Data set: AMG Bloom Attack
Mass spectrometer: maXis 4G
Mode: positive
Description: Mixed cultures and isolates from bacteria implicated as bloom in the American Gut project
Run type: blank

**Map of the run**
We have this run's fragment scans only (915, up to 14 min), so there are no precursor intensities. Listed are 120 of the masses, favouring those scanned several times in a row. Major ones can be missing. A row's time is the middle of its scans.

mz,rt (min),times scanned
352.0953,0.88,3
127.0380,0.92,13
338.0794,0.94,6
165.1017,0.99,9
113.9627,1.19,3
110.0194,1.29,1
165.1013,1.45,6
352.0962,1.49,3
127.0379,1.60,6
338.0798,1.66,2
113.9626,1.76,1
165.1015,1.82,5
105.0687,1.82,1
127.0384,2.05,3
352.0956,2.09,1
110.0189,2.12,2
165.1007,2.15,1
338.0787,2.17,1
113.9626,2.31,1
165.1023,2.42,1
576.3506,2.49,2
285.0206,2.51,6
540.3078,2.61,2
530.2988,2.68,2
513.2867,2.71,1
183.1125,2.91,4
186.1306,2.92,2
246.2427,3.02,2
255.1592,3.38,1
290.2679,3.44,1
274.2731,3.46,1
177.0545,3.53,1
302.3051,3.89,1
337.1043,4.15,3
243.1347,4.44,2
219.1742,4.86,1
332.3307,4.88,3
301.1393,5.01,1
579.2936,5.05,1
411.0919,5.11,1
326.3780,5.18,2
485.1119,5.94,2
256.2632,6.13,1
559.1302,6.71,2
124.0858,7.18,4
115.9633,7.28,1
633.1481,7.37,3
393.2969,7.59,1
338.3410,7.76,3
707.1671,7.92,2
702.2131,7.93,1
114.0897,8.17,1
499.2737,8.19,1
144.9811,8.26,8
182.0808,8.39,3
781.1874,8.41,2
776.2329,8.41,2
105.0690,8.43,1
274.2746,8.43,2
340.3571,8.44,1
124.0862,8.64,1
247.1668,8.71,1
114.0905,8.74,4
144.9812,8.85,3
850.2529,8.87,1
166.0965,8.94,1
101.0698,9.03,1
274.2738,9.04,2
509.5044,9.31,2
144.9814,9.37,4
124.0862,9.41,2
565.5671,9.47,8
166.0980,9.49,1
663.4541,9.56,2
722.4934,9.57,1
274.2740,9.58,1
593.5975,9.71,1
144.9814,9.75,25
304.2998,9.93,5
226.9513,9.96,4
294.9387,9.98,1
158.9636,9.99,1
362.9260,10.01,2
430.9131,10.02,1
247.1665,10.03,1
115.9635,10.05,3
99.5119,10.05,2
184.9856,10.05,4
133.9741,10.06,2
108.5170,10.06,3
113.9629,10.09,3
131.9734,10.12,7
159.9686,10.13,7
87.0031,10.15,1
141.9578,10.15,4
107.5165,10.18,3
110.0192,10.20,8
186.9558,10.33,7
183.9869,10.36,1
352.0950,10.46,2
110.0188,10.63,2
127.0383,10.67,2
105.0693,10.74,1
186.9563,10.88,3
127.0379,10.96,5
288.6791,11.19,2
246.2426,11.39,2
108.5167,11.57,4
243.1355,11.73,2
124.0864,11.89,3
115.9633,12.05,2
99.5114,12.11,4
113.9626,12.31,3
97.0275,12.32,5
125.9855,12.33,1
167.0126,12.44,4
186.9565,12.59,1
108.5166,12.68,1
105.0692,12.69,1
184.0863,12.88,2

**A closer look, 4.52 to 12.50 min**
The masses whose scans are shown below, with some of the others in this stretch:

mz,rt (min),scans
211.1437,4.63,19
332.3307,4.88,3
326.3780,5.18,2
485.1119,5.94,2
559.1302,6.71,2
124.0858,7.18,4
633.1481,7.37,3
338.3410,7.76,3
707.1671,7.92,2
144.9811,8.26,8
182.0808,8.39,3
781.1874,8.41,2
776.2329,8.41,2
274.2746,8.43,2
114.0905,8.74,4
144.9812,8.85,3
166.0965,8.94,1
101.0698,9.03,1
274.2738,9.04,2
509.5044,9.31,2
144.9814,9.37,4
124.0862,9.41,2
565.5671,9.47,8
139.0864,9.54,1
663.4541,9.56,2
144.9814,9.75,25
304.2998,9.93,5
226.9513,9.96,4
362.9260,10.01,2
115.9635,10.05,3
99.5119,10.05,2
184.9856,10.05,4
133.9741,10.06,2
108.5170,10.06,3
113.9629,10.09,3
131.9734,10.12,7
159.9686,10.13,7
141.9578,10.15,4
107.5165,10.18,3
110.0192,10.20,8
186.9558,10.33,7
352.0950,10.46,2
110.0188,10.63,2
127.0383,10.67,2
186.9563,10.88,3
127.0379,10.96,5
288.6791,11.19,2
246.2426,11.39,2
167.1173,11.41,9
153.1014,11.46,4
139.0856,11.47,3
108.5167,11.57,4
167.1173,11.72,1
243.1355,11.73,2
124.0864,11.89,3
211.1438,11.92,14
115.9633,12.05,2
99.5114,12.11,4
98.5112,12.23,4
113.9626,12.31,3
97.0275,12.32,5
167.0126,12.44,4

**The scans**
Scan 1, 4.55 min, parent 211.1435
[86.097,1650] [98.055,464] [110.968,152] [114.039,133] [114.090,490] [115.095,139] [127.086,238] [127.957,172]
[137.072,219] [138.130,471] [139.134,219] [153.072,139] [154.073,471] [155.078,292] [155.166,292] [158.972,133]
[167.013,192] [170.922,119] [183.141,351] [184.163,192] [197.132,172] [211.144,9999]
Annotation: Tentatively Cyclo(proline-leucine), CC(C)CC1NC(=O)C2CCCN2C1=O or a related isomer (C11H18N2O2, [M+H]+). Estimated probability 0.55.
Chance of each structure for C11H18N2O2 [M+H]+:
  Cyclo(proline-leucine), CC(C)CC1NC(=O)C2CCCN2C1=O (0.34)
  CCCCC1NC(=O)C2CCCN2C1=O (0.10)
  something else (0.56)
Fragment ions:
  m/z 86.097 C5H12N+
  m/z 114.090 C6H12NO+ (loss of C5H7NO)
  m/z 127.086 C6H11N2O+ (loss of C5H8O)
  m/z 137.072 C7H9N2O+ (loss of C4H10O)
  m/z 211.144 C11H19N2O2+ precursor

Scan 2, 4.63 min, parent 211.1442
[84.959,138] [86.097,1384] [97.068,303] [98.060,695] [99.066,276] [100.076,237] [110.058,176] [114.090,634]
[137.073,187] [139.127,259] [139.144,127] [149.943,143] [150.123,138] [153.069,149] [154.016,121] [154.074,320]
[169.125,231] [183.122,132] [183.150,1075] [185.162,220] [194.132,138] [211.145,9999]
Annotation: Tentatively Cyclo(proline-leucine), CC(C)CC1NC(=O)C2CCCN2C1=O or a related isomer (C11H18N2O2, [M+H]+). Estimated probability 0.63.
Chance of each structure for C11H18N2O2 [M+H]+:
  Cyclo(proline-leucine), CC(C)CC1NC(=O)C2CCCN2C1=O (0.43)
  CCCCC1NC(=O)C2CCCN2C1=O (0.12)
  something else (0.45)
Fragment ions:
  m/z 86.097 C5H12N+
  m/z 98.060 C5H8NO+
  m/z 100.076 C5H10NO+
  m/z 110.058 C6H8NO+
  m/z 114.090 C6H12NO+ (loss of C5H7NO)
  m/z 183.150 C10H19N2O+ (loss of CO)
  m/z 211.145 C11H19N2O2+ precursor

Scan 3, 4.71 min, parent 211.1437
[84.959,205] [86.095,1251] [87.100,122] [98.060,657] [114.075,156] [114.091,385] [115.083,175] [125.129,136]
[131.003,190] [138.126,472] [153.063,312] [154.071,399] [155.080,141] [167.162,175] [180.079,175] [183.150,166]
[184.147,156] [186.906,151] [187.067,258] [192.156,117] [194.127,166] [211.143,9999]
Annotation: Tentatively Cyclo(proline-leucine), CC(C)CC1NC(=O)C2CCCN2C1=O or a related isomer (C11H18N2O2, [M+H]+). Estimated probability 0.57.
Fragment ions:
  m/z 86.095 C5H12N+
  m/z 98.060 C5H8NO+
  m/z 114.091 C6H12NO+ (loss of C5H7NO)
  m/z 138.126 C9H16N+ (loss of C2H3NO2)
  m/z 155.080 C7H11N2O2+ (loss of C4H8)
  m/z 183.150 C10H19N2O+ (loss of CO)
  m/z 211.143 C11H19N2O2+ precursor

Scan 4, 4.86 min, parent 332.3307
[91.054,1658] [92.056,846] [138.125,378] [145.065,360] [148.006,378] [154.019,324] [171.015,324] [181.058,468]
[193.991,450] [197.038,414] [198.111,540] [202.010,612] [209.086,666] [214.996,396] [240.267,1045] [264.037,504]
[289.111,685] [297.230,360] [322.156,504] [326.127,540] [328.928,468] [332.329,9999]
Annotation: Tentatively Benzyl-dimethyl-tetradecylammonium, CCCCCCCCCCCCCC[N+](C)(C)Cc1ccccc1 or a related isomer (C23H42N, [M]+).

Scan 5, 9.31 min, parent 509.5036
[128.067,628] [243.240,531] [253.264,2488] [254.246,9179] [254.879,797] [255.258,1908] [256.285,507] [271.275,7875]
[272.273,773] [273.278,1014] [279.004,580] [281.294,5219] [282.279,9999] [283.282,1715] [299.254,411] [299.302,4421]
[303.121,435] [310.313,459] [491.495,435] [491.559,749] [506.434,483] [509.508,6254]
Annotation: Ion C32H65N2O2+, likely [M+H]+ of C32H64N2O2; structure open. Estimated probability 0.90.
Chance of each structure for C32H64N2O2 [M+H]+:
  N-[2-(tetradecanoylamino)ethyl]hexadecanamide, CCCCCCCCCCCCCCCC(=O)NCCNC(=O)CCCCCCCCCCCCC (0.50)
  something else (0.50)
Fragment ions:
  m/z 243.240 C14H31N2O+
  m/z 253.264 C16H33N2+
  m/z 254.246 C16H32NO+
  m/z 271.275 C16H35N2O+
  m/z 281.294 C18H37N2+
  m/z 282.279 C18H36NO+
  m/z 299.302 C18H39N2O+
  m/z 310.313 C20H40NO+
  m/z 491.495 C32H63N2O+ (loss of H2O)
  m/z 509.508 C32H65N2O2+ precursor

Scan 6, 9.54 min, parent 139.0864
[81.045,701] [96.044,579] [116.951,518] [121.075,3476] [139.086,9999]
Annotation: Ion C7H11N2O+, likely [M+H]+ of C7H10N2O; structure open. Estimated probability 0.92.
Chance of each structure for C7H10N2O [M+H]+:
  (5-cyclopropyl-1H-imidazol-2-yl)methanol, OCc1ncc(C2CC2)[nH]1 (0.15)
  5-methyl-6,7-dihydro-5H-pyrrolo[1,2-a]imidazol-7-ol, CC1CC(O)c2nccn21 (0.05)
  1-pyrimidin-2-ylpropan-1-ol, CCC(O)c1ncccn1 (0.03)
  something else (0.77)
Fragment ions:
  m/z 81.045 C4H5N2+ (loss of C3H6O)
  m/z 96.044 C5H6NO+ (loss of C2H5N)
  m/z 121.075 C7H9N2+ (loss of H2O)
  m/z 139.086 C7H11N2O+ precursor

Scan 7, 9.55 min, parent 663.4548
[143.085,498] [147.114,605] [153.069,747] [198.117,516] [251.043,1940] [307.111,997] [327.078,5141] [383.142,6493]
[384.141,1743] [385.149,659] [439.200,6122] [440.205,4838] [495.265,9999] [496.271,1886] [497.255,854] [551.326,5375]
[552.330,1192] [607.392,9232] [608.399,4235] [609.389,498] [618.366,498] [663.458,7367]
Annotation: Formula C42H63O4P, ion [M+H]+. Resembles Tris(2,4-di-tert-butylphenyl)phosphate (CC(C)(C)c1ccc(OP(=O)(Oc2ccc(C(C)(C)C)cc2C(C)(C)C)Oc2ccc(C(C)(C)C)cc2C(C)(C)C)c(C(C)(C)C)c1) but not peak for peak; possibly an isomer.
Fragment ions:
  m/z 383.142 C22H24O4P+
  m/z 439.200 C26H32O4P+
  m/z 495.265 C30H40O4P+
  m/z 551.326 C34H48O4P+
  m/z 607.392 C38H56O4P+ (loss of C4H8)
  m/z 663.458 C42H64O4P+ precursor

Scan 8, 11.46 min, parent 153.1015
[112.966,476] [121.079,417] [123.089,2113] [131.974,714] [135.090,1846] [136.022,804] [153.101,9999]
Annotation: Best ion formula, uncertain: C8H13N2O+. This scan alone may not settle the call.

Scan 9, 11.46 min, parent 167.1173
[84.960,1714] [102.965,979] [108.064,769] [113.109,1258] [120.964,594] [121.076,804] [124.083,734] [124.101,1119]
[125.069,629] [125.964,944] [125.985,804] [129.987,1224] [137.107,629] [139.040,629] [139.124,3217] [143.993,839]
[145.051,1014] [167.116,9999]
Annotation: Best ion formula, uncertain: C9H15N2O+. This scan alone may not settle the call.

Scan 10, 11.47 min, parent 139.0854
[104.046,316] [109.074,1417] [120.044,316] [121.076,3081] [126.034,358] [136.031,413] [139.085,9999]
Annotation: Ion C7H11N2O+, likely [M+H]+ of C7H10N2O; structure open. This scan alone may not settle the call. Estimated probability 0.84.
Fragment ions:
  m/z 121.076 C7H9N2+ (loss of H2O)
  m/z 139.085 C7H11N2O+ precursor

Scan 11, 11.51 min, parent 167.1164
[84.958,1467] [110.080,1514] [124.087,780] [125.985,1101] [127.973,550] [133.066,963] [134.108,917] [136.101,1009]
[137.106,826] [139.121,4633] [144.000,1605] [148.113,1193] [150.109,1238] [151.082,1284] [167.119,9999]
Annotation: Best ion formula, uncertain: C9H15N2O+. This scan alone may not settle the call.

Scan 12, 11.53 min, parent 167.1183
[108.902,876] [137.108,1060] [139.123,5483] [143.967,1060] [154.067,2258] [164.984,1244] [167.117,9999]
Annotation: Ion C9H15N2O+, likely [M+H]+ of C9H14N2O; structure open. Estimated probability 0.73.
Chance of each structure for C9H14N2O [M+H]+:
  3-(dimethylamino)-2-methyl-2H-pyridine-1-carbaldehyde, CC1C(N(C)C)=CC=CN1C=O (0.11)
  something else (0.89)
Fragment ions:
  m/z 137.108 C8H13N2+ (loss of CH2O)
  m/z 139.123 C8H15N2+ (loss of CO)
  m/z 167.117 C9H15N2O+ precursor

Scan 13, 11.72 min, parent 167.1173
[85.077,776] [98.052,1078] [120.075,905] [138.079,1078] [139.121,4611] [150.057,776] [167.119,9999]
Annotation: Best ion formula, uncertain: C9H15N2O+. Estimated probability 0.70.
Fragment ions:
  m/z 85.077 C4H9N2+ (loss of C5H6O)
  m/z 139.121 C8H15N2+ (loss of CO)
  m/z 167.119 C9H15N2O+ precursor

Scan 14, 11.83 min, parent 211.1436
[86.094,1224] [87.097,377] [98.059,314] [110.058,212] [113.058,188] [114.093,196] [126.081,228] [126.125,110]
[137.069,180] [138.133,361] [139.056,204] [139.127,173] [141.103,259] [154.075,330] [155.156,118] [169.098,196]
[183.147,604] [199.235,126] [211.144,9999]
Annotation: Composition C11H19N2O2+; not identified further.

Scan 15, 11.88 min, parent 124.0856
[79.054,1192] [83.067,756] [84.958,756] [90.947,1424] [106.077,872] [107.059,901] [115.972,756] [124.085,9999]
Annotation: Composition C6H10N3+; not identified further. This scan alone may not settle the call.

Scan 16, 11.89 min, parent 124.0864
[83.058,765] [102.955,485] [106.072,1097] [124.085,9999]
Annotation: Composition C6H10N3+; not identified further. This scan alone may not settle the call.

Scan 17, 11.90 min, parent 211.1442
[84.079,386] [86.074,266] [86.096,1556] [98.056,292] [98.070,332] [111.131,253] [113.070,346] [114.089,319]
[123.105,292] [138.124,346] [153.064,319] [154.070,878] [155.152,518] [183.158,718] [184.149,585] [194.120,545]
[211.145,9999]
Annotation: Best ion formula, uncertain: C11H19N2O2+.

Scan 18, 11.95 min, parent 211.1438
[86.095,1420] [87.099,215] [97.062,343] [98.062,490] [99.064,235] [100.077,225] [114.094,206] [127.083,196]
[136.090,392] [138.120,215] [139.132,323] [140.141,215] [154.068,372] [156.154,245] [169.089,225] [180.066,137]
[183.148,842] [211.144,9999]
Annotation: Composition C11H19N2O2+; not identified further.

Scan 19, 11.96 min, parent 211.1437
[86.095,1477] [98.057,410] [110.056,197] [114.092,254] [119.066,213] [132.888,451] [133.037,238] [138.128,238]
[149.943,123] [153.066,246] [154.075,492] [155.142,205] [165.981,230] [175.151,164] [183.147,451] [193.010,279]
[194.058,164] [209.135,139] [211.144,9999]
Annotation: Tentatively Cyclo(proline-leucine), CC(C)CC1NC(=O)C2CCCN2C1=O or a related isomer (C11H18N2O2, [M+H]+). Estimated probability 0.63.
Chance of each structure for C11H18N2O2 [M+H]+:
  Cyclo(proline-leucine), CC(C)CC1NC(=O)C2CCCN2C1=O (0.43)
  CCCCC1NC(=O)C2CCCN2C1=O (0.09)
  something else (0.48)
Fragment ions:
  m/z 86.095 C5H12N+
  m/z 114.092 C6H12NO+ (loss of C5H7NO)
  m/z 138.128 C9H16N+ (loss of C2H3NO2)
  m/z 153.066 C7H9N2O2+ (loss of C4H10)
  m/z 155.142 C10H19O+ (loss of CN2O)
  m/z 183.147 C10H19N2O+ (loss of CO)
  m/z 211.144 C11H19N2O2+ precursor

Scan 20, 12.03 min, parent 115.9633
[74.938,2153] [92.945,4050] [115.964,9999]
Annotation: Likely inorganic or metal-containing ion. This scan alone may not settle the call. Estimated probability 0.76.

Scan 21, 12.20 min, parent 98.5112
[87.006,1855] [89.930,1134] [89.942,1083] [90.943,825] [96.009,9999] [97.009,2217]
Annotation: No confident match or formula.

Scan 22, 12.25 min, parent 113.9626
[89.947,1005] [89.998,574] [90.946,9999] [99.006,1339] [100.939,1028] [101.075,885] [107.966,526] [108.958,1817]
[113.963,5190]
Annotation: Probably not a sample metabolite as such: iron adduct ion, FeC2H4NO+. This scan alone may not settle the call. Estimated probability 0.82.

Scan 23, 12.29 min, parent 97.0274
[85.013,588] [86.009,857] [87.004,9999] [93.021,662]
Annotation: Best ion formula, uncertain: C5H5O2+. This scan alone may not settle the call. Some main peaks are unassigned, so the spectrum may be mixed.

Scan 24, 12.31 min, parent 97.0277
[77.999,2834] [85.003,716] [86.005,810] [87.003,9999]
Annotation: Best ion formula, uncertain: C5H5O2+. This scan alone may not settle the call.

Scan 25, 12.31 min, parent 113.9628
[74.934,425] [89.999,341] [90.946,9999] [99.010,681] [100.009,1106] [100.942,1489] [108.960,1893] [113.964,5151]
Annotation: Likely inorganic or metal-containing ion. Estimated probability 0.80.

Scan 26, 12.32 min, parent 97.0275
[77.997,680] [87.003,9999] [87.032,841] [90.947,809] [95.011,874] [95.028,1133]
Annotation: Best ion formula, uncertain: C5H5O2+.

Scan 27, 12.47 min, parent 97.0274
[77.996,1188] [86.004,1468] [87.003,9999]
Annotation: Best ion formula, uncertain: C5H5O2+. This scan alone may not settle the call.

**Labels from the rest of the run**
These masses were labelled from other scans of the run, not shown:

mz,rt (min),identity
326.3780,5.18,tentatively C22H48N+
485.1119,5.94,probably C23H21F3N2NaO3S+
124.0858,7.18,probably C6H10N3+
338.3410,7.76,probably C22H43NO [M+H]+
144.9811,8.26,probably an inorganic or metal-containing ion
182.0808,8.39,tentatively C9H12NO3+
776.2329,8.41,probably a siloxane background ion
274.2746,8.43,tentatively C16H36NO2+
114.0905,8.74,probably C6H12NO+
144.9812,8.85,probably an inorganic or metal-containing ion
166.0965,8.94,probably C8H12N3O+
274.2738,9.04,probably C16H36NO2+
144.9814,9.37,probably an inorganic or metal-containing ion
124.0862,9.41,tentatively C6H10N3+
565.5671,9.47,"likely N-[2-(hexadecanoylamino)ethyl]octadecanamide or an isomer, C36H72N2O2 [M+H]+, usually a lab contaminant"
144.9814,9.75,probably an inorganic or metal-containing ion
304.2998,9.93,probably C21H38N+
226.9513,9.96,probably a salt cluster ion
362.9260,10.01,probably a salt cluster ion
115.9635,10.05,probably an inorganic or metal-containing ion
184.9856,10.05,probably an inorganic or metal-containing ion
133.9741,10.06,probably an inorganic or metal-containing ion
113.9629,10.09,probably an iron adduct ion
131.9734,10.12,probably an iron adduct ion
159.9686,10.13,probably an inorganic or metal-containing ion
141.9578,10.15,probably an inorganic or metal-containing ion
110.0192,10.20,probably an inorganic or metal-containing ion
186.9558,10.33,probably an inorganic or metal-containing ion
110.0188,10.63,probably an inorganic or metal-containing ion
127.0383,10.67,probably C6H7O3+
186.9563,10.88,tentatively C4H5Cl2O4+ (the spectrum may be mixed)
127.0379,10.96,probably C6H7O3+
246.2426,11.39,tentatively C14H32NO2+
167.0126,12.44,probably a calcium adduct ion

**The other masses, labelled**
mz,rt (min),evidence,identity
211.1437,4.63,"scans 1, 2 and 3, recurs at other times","tentatively Cyclo(proline-leucine) or an isomer, C11H18N2O2 [M+H]+ (perhaps background, or a peak's tail)"
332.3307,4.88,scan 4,"tentatively Benzyl-dimethyl-tetradecylammonium or an isomer, C23H42N [M]+, usually a lab contaminant"
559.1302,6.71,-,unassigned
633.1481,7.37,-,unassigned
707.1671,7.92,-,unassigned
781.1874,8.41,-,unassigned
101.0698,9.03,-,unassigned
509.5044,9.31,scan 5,probably C32H64N2O2 [M+H]+
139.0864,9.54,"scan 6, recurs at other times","probably C7H10N2O [M+H]+ (perhaps background, or a peak's tail)"
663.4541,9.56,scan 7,"tentatively Tris(2,4-di-tert-butylphenyl)phosphate or an isomer, C42H63O4P [M+H]+, usually a lab contaminant"
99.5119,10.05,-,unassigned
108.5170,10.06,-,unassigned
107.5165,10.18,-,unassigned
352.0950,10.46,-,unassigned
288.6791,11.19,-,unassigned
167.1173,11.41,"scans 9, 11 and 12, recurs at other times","probably C9H14N2O [M+H]+ (perhaps background, or a peak's tail)"
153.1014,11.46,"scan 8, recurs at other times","tentatively C8H13N2O+ (perhaps background, or a peak's tail)"
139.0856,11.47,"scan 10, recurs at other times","probably C7H10N2O [M+H]+ (perhaps background, or a peak's tail)"
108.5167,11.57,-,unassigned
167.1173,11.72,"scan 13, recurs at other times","tentatively C9H15N2O+ (perhaps background, or a peak's tail)"
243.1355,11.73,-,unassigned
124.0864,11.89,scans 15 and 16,probably C6H10N3+
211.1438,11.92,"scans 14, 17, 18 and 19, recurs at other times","tentatively Cyclo(proline-leucine) or an isomer, C11H18N2O2 [M+H]+ (perhaps background, or a peak's tail)"
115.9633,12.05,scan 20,probably an inorganic or metal-containing ion
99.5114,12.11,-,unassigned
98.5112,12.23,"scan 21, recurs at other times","unassigned (perhaps background, or a peak's tail)"
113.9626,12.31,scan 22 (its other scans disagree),probably an iron adduct ion
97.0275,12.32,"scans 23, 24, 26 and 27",tentatively C5H5O2+ (the spectrum may be mixed)